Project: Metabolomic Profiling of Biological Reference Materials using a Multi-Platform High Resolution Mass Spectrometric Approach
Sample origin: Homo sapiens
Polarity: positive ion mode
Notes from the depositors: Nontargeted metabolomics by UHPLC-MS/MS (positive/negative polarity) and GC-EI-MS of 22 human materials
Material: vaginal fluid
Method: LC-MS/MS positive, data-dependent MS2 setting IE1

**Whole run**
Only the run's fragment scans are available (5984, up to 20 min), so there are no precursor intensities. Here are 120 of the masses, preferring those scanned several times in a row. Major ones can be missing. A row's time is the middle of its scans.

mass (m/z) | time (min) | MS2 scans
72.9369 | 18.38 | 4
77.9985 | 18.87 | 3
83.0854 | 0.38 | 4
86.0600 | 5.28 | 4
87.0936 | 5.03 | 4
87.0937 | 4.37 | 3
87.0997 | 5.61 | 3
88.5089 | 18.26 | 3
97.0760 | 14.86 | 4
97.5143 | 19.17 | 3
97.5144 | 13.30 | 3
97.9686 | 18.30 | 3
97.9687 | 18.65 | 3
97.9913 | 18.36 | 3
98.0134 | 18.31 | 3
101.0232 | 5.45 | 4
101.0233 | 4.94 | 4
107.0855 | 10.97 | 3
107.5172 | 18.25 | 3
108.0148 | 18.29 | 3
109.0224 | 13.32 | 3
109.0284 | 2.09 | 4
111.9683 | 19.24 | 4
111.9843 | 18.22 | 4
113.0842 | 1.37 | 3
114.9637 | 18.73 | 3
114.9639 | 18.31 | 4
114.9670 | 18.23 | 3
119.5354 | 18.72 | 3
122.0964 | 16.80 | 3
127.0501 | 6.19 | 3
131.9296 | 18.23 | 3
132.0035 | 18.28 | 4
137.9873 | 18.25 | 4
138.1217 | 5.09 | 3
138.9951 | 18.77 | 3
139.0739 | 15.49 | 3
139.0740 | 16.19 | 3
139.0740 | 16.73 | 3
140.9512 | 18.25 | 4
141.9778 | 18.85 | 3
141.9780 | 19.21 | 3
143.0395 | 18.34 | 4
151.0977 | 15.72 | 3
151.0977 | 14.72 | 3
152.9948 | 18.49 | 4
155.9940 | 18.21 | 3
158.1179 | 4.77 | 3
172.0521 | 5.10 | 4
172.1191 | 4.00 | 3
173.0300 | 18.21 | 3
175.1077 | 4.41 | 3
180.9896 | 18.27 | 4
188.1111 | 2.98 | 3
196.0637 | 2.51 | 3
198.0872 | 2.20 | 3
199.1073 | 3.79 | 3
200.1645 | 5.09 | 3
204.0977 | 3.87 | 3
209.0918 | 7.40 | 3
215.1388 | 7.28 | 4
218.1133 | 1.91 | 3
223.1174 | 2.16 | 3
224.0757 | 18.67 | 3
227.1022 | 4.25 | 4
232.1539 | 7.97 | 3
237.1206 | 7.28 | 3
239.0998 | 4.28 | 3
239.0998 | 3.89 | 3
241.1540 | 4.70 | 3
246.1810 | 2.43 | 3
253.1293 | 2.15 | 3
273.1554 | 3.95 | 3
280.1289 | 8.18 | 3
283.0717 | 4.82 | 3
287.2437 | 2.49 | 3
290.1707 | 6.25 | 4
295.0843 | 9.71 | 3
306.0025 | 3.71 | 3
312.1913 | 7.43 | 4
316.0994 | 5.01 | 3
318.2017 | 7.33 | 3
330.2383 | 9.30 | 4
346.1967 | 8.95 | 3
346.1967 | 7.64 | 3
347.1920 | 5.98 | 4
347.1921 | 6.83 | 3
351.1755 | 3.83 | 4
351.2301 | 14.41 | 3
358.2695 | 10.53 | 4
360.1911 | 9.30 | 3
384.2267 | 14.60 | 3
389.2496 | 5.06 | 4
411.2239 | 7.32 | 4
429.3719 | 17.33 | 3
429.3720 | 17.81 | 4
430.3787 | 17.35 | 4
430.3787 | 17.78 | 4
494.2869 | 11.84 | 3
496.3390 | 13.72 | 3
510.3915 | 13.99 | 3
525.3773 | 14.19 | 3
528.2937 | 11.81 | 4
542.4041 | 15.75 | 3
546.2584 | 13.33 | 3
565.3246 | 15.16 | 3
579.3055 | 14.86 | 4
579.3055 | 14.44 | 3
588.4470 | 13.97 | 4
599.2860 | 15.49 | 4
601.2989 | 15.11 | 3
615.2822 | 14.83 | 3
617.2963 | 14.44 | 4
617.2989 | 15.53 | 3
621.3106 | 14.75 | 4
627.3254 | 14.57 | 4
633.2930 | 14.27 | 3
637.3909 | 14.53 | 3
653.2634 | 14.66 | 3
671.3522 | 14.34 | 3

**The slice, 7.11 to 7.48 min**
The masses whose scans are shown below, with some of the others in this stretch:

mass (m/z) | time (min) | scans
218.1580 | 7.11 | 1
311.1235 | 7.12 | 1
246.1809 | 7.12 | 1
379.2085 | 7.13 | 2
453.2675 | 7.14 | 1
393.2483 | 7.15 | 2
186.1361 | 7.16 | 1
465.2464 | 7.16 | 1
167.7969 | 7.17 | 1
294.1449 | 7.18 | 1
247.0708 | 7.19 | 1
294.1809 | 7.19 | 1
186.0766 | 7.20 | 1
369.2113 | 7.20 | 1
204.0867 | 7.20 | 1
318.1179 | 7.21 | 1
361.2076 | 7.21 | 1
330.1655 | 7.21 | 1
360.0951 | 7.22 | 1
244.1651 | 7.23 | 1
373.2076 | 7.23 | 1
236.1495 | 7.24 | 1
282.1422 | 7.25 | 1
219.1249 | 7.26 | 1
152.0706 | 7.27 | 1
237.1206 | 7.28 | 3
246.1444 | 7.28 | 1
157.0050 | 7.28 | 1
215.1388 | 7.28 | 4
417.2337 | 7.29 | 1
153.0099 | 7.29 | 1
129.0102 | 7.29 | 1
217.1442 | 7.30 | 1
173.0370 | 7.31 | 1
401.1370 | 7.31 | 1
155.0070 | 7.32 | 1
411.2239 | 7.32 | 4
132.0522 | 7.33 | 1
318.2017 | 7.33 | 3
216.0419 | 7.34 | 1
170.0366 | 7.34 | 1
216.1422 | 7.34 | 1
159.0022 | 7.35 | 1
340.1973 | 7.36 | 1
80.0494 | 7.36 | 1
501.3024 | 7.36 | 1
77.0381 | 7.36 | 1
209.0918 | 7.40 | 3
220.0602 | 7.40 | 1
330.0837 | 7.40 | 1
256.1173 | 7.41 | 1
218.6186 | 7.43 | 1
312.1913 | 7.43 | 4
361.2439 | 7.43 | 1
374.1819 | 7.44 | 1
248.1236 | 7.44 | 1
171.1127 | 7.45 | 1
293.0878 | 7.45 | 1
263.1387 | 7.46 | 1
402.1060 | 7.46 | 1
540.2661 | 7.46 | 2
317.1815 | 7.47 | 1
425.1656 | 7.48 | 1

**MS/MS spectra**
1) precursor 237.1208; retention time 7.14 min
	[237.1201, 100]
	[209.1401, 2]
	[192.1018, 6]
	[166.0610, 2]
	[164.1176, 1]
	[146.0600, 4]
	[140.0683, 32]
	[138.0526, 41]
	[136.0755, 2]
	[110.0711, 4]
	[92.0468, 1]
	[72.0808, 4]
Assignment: Assigned product ions: 140.0683 C5H11NNaO2+, 138.0526 C5H9NNaO2+. Ion C10H18N2NaO3+, likely [M+Na]+ of C10H18N2O3; structure open.
Chance of each structure for C10H18N2O3 [M+Na]+: H-Pro-Val-OH, CC(C)C(NC(=O)C1CCCN1)C(=O)O, p=0.10; Valylproline, CC(C)C(N)C(=O)N1CCCC1C(=O)O, p=0.09; something else, p=0.81

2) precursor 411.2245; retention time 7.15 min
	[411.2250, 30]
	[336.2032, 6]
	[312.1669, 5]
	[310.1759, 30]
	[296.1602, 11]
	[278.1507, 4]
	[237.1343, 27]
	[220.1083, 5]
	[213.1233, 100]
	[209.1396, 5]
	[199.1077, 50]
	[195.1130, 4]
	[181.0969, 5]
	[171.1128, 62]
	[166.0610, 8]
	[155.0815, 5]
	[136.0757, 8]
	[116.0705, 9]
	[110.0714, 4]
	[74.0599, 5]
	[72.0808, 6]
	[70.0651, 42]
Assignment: Fragment formulas: 213.1233 C10H17N2O3+, 199.1077 C9H15N2O3+, 171.1128 C8H15N2O2+, 70.0651 C4H8N+. Ion C19H31N4O6+, likely [M+H]+ of C19H30N4O6; structure open.
Chance of each structure for C19H30N4O6 [M+H]+: CC(O)C(N)C(=O)N1CCCC1C(=O)N1CCCC1C(=O)N1CCCC1C(=O)O (in silico), p=0.22; something else, p=0.78

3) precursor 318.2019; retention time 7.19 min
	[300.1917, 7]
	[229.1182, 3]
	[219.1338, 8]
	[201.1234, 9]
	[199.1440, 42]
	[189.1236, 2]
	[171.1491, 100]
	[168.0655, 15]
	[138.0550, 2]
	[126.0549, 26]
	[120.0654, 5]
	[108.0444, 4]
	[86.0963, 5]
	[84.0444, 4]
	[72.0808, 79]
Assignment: Peaks explained: 201.1234 C9H17N2O3+, 199.1440 C10H19N2O2+, 171.1491 C9H19N2O+, 168.0655 C8H10NO3+, 126.0549 C6H8NO2+, 72.0808 C4H10N+. Ion C14H28N3O5+, likely [M+H]+ of C14H27N3O5; structure open.

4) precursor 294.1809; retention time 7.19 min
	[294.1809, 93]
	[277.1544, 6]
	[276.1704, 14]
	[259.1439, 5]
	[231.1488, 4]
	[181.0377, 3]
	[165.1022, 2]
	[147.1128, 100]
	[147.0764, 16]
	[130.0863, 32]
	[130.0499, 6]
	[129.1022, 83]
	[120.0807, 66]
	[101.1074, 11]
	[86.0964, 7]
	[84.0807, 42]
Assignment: Fragment formulas: 147.1128 C6H15N2O2+, 147.0764 C5H11N2O3+, 130.0863 C6H12NO2+, 129.1022 C6H13N2O+, 120.0807 C8H10N+, 84.0807 C5H10N+. The ion is C15H24N3O3+.

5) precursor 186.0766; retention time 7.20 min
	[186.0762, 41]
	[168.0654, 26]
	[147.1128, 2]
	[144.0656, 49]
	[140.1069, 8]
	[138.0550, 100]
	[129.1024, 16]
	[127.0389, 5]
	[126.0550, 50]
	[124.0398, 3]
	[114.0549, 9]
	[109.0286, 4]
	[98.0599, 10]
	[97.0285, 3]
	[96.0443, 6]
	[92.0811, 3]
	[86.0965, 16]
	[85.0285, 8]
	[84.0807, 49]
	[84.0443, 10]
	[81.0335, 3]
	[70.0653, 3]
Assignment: Assigned ions: 138.0550 C7H8NO2+, 126.0550 C6H8NO2+. The ion is C8H12NO4+.

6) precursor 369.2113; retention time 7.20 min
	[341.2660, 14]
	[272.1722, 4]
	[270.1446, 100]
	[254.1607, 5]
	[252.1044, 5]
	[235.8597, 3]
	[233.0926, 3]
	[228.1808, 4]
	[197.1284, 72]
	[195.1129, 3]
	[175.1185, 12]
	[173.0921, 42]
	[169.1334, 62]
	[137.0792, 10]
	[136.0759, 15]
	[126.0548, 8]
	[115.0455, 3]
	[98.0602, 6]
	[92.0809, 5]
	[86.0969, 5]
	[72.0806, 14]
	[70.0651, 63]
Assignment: By mass alone: 173.0921 C7H13N2O3+, 169.1334 C9H17N2O+, 136.0759 C8H10NO+, 72.0806 C4H10N+, 70.0651 C4H8N+. Formula: undetermined. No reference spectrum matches. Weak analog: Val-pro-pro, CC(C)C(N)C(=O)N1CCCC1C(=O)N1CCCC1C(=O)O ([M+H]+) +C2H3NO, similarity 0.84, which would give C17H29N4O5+.

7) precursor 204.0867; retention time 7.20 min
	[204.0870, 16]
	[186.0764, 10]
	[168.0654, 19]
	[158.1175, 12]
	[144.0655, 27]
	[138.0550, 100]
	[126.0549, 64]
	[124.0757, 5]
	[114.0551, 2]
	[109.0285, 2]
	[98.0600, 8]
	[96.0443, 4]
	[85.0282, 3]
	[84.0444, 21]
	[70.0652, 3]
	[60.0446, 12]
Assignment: Assigned ions: 144.0655 C6H10NO3+, 138.0550 C7H8NO2+, 126.0549 C6H8NO2+, 84.0444 C4H6NO+. The ion is C8H14NO5+.

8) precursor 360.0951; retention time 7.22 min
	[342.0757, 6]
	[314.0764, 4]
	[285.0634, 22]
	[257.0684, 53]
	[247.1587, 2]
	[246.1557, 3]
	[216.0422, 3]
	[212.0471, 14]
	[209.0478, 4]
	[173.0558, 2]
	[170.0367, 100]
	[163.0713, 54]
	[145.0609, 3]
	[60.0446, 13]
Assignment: Precursor loses C2H5NO2 to 285.0634. Peaks explained: 170.0367 C8H9ClNO+, 163.0713 C5H11N2O4+. Ion C14H19ClN3O6+, likely [M+H]+ of C14H18ClN3O6; structure open.
Chance of each structure for C14H18ClN3O6 [M+H]+: NC(CO)C(=O)NC(Cc1ccc(O)c(Cl)c1)C(=O)NCC(=O)O (in silico), p=0.11; NC(Cc1ccc(O)c(Cl)c1)C(=O)NCC(=O)NC(CO)C(=O)O (in silico), p=0.05; something else, p=0.84

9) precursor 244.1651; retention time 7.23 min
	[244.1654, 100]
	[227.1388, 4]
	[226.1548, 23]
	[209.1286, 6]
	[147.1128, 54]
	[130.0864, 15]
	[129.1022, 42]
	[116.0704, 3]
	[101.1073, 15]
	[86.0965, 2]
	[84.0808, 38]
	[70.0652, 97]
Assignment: Assigned product ions: 147.1128 C6H15N2O2+, 70.0652 C4H8N+. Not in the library, but it fragments like H-Lys-Leu-OH (CC(C)CC(NC(=O)C(N)CCCCN)C(=O)O) offset by -16.0313 = -CH4. Likely C11H21N3O3, observed as [M+H]+. The formula is firmer than the structure.

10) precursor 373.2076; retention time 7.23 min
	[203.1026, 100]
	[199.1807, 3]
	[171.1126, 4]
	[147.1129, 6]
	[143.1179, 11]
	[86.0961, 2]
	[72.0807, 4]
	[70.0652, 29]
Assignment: Fragment formulas: 203.1026 C8H15N2O4+, 70.0652 C4H8N+. Ion C16H29N4O6+, likely [M+H]+ of C16H28N4O6; structure open. Class: Polypeptides.

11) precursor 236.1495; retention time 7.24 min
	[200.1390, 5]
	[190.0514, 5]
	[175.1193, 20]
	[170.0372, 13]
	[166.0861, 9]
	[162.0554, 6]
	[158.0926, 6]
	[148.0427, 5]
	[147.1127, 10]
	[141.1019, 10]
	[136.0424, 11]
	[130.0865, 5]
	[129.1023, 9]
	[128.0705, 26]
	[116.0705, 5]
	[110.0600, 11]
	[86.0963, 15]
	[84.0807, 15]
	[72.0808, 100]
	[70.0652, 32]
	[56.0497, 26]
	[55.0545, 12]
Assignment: Fragments: 72.0808 C4H10N+, 70.0652 C4H8N+. Ion formula probably C10H22NO5+.

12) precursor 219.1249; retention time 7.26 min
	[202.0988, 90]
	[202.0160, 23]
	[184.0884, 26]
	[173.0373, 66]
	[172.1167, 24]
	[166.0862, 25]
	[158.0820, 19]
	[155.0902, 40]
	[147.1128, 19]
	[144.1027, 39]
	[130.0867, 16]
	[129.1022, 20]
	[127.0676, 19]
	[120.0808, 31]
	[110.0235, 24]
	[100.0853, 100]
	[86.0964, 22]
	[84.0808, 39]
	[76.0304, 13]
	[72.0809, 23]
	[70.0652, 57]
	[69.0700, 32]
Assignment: Precursor loses NH3 to 202.0988, H2O + NH3 to 184.0884. By mass alone: 120.0808 C8H10N+, 84.0808 C5H10N+, 72.0809 C4H10N+, 70.0652 C4H8N+, 69.0700 C5H9+. Formula: undetermined. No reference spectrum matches.

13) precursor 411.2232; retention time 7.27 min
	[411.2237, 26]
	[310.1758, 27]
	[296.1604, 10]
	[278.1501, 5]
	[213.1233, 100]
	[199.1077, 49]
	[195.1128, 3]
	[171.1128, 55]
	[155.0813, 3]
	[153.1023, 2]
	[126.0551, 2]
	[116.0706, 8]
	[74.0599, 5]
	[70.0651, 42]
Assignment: Fragments: 213.1233 C10H17N2O3+, 199.1077 C9H15N2O3+, 171.1128 C8H15N2O2+. Ion C19H31N4O6+, likely [M+H]+ of C19H30N4O6; structure open. Class: Polypeptides.
Chance of each structure for C19H30N4O6 [M+H]+: CC(O)C(N)C(=O)N1CCCC1C(=O)N1CCCC1C(=O)N1CCCC1C(=O)O (in silico), p=0.22; something else, p=0.78

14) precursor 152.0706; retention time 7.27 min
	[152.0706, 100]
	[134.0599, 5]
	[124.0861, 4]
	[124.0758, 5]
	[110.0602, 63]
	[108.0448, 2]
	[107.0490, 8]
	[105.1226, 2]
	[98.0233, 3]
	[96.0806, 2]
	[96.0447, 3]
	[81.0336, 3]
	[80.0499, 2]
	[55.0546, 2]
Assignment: Fragments: 110.0602 C6H8NO+, 107.0490 C7H7O+. The ion is C8H10NO2+.

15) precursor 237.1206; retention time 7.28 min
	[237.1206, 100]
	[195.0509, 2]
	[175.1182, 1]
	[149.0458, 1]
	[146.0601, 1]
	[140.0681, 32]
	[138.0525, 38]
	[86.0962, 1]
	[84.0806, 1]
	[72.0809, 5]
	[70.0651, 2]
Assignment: Assigned ions: 140.0681 C5H11NNaO2+, 138.0525 C5H9NNaO2+, 72.0809 C4H10N+. Ion C10H18N2NaO3+, likely [M+Na]+ of C10H18N2O3; structure open. Class: Carboxylic acids and derivatives.
Chance of each structure for C10H18N2O3 [M+Na]+: H-Pro-Val-OH, CC(C)C(NC(=O)C1CCCN1)C(=O)O, p=0.10; Valylproline, CC(C)C(N)C(=O)N1CCCC1C(=O)O, p=0.09; something else, p=0.81

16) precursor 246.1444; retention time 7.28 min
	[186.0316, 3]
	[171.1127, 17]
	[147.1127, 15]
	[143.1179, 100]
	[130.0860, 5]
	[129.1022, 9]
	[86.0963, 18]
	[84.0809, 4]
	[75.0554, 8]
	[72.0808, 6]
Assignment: Ion C10H20N3O4+, likely [M+H]+ of C10H19N3O4; structure open. Class: Carboxylic acids and derivatives.
Chance of each structure for C10H19N3O4 [M+H]+: Gly-Leu-Gly, CC(C)CC(NC(=O)CN)C(=O)NCC(=O)O, p=0.33; something else, p=0.67

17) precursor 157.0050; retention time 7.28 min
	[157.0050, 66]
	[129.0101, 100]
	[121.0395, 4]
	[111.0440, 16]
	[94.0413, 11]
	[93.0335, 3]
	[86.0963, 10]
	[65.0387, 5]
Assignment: Fragment formulas: 129.0101 C6H6ClO+, 65.0387 C5H5+. The ion is C7H6ClO2+. May be an in-source fragment.

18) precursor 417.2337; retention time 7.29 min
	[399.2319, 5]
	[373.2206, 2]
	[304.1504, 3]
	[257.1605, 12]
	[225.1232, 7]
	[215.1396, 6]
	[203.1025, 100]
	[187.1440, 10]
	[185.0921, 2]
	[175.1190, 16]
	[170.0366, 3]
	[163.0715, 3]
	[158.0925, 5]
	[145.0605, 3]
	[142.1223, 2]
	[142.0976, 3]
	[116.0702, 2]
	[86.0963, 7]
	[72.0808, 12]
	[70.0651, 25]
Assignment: Peaks explained: 257.1605 C11H21N4O3+, 203.1025 C8H15N2O4+, 187.1440 C9H19N2O2+, 175.1190 C6H15N4O2+, 72.0808 C4H10N+, 70.0651 C4H8N+. Ion C18H33N4O7+, likely [M+H]+ of C18H32N4O7; structure open.

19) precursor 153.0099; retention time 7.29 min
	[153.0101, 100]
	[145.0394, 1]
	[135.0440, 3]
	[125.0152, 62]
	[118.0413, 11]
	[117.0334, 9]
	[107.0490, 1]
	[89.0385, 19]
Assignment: The ion is C8H6ClO+.
Chance of each structure for C8H5ClO [M+H]+: 2-chloro-5-ethynylphenol, C#Cc1ccc(Cl)c(O)c1, p=0.05; 5-chloro-1-benzofuran, Clc1ccc2occc2c1, p=0.05; something else, p=0.90

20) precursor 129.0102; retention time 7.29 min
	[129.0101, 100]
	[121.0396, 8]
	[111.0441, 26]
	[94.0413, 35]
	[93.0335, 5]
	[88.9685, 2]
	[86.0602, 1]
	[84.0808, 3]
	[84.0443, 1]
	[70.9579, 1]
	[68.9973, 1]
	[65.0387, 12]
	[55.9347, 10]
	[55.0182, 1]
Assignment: Fragment formulas: 93.0335 C6H5O+, 65.0387 C5H5+. Ion C6H6ClO+, likely [M+H]+ of C6H5ClO; structure open.
Chance of each structure for C6H5ClO [M+H]+: 3-Chlorophenol, Oc1cccc(Cl)c1, p=0.11; 6-chlorohexa-2,4-diyn-1-ol, OCC#CC#CCCl, p=0.11; 2-chlorocyclohexa-2,5-dien-1-one, O=C1C=CCC=C1Cl, p=0.11; 4-Chlorophenol, Oc1ccc(Cl)cc1, p=0.11; something else, p=0.56

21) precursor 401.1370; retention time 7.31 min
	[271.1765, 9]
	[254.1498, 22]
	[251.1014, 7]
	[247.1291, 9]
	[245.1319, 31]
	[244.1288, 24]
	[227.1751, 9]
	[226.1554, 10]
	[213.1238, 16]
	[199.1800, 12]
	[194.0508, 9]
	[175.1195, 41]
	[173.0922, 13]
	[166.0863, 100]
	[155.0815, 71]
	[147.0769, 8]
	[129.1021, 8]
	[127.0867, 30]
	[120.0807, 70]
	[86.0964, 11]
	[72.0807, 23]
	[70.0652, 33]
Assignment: By mass alone: 155.0815 C7H11N2O2+, 127.0867 C6H11N2O+, 120.0807 C8H10N+, 72.0807 C4H10N+, 70.0652 C4H8N+. Formula: undetermined. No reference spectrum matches.

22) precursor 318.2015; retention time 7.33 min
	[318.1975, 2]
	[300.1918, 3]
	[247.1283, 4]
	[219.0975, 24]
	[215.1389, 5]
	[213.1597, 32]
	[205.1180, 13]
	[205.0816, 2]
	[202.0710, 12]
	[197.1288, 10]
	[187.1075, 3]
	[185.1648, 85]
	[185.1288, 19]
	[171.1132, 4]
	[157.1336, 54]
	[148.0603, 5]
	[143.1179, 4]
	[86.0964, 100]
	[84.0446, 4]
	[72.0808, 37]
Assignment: Peaks explained: 219.0975 C8H15N2O5+, 213.1597 C11H21N2O2+, 185.1648 C10H21N2O+, 157.1336 C8H17N2O+, 86.0964 C5H12N+, 72.0808 C4H10N+. Ion C14H28N3O5+, likely [M+H]+ of C14H27N3O5; structure open.

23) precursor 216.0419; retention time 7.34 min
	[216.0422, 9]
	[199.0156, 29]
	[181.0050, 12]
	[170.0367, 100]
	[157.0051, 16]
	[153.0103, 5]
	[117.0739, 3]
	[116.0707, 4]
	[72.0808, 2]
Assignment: Losses: H3N (ammonia) to 199.0156, CH2O2 (formic acid (or H2O + CO)) to 170.0367. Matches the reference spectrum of 3-Chlorotyrosine. Formula C9H10ClNO3, ion [M+H]+, structure NC(Cc1ccc(O)c(Cl)c1)C(=O)O.

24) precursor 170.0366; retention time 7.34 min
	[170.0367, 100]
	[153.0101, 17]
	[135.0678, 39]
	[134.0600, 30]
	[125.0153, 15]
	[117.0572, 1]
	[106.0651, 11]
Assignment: Assigned ions: 153.0101 C8H6ClO+, 134.0600 C8H8NO+, 125.0153 C7H6Cl+. The ion is C8H9ClNO+. May be an in-source fragment.

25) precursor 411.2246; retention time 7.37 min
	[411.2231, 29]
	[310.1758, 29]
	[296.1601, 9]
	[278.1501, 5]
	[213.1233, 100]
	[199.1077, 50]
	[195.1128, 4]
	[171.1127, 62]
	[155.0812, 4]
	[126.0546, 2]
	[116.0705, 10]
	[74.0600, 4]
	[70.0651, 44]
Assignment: Assigned ions: 213.1233 C10H17N2O3+, 199.1077 C9H15N2O3+, 171.1127 C8H15N2O2+. Ion C19H31N4O6+, likely [M+H]+ of C19H30N4O6; structure open.
Chance of each structure for C19H30N4O6 [M+H]+: CC(O)C(N)C(=O)N1CCCC1C(=O)N1CCCC1C(=O)N1CCCC1C(=O)O (in silico), p=0.22; something else, p=0.78

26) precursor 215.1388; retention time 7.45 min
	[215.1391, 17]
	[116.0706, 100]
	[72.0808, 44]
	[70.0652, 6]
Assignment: This mass peaks at the same time as that of scan 1, and together they fit one molecule, C10H18N2O3, as [M+Na]+ there and [M+H]+ here. So this ion is probably C10H19N2O3+.

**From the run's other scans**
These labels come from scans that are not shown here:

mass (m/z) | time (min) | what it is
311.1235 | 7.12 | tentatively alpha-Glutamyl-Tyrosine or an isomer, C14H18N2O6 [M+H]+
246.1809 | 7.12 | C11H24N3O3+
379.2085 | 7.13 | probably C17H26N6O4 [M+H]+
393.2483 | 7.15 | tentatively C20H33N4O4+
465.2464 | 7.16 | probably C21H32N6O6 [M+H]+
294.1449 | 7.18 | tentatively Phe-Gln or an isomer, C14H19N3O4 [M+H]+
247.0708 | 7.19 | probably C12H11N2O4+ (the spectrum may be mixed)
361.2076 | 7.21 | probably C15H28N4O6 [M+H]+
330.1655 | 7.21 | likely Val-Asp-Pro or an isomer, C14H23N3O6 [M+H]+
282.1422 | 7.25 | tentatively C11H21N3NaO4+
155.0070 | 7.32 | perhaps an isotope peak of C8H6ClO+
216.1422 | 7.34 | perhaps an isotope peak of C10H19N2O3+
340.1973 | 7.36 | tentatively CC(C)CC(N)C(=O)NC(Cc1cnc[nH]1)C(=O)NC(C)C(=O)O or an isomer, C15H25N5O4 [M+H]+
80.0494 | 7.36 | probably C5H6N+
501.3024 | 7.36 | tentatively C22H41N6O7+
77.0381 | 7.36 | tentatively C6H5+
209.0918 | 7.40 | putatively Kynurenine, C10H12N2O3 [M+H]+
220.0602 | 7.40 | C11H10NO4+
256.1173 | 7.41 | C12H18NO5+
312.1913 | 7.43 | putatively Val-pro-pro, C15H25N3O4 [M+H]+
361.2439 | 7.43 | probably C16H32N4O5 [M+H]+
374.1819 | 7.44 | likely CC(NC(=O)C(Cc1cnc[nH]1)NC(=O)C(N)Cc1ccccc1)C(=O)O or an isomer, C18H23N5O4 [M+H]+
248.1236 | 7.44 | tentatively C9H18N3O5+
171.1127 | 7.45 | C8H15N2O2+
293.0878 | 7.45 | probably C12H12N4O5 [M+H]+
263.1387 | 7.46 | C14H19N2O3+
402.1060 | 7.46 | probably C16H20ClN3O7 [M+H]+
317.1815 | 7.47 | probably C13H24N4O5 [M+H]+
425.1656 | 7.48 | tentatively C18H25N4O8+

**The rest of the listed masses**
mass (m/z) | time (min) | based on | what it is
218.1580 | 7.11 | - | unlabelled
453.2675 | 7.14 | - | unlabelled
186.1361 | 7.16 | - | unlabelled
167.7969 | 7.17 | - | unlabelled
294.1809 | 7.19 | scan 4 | C15H24N3O3+
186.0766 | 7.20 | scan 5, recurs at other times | C8H12NO4+ (perhaps background, or a peak's tail)
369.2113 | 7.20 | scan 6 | unlabelled
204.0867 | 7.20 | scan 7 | C8H14NO5+
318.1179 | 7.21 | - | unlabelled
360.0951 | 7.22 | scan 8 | probably C14H18ClN3O6 [M+H]+
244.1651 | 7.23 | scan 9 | probably C11H21N3O3 [M+H]+
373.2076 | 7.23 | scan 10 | probably C16H28N4O6 [M+H]+
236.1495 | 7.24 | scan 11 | tentatively C10H22NO5+
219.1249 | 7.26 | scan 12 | unlabelled
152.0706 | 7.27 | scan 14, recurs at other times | C8H10NO2+ (perhaps background, or a peak's tail)
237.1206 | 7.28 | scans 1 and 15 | probably C10H18N2O3 [M+Na]+
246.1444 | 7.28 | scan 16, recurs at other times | probably C10H19N3O4 [M+H]+ (perhaps background, or a peak's tail)
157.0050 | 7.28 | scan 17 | C7H6ClO2+
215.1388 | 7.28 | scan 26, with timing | probably [M+H]+ of the molecule that gives 237.1206 (C10H18N2O3)
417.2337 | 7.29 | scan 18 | probably C18H32N4O7 [M+H]+
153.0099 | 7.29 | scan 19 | C8H6ClO+
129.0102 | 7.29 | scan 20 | probably C6H5ClO [M+H]+
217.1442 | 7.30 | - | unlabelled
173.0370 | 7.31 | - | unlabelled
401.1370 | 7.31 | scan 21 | unlabelled
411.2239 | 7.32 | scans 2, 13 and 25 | probably C19H30N4O6 [M+H]+
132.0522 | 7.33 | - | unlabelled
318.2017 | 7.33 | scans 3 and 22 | probably C14H27N3O5 [M+H]+
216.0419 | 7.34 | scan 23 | putatively 3-Chlorotyrosine, C9H10ClNO3 [M+H]+
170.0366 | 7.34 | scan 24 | C8H9ClNO+
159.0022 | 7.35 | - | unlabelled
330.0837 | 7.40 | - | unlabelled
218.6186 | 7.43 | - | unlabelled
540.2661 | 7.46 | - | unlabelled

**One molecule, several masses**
- At 7.28 min, 2 masses probably come from one molecule, C10H18N2O3: 237.1206 [M+Na]+ and 215.1388 [M+H]+.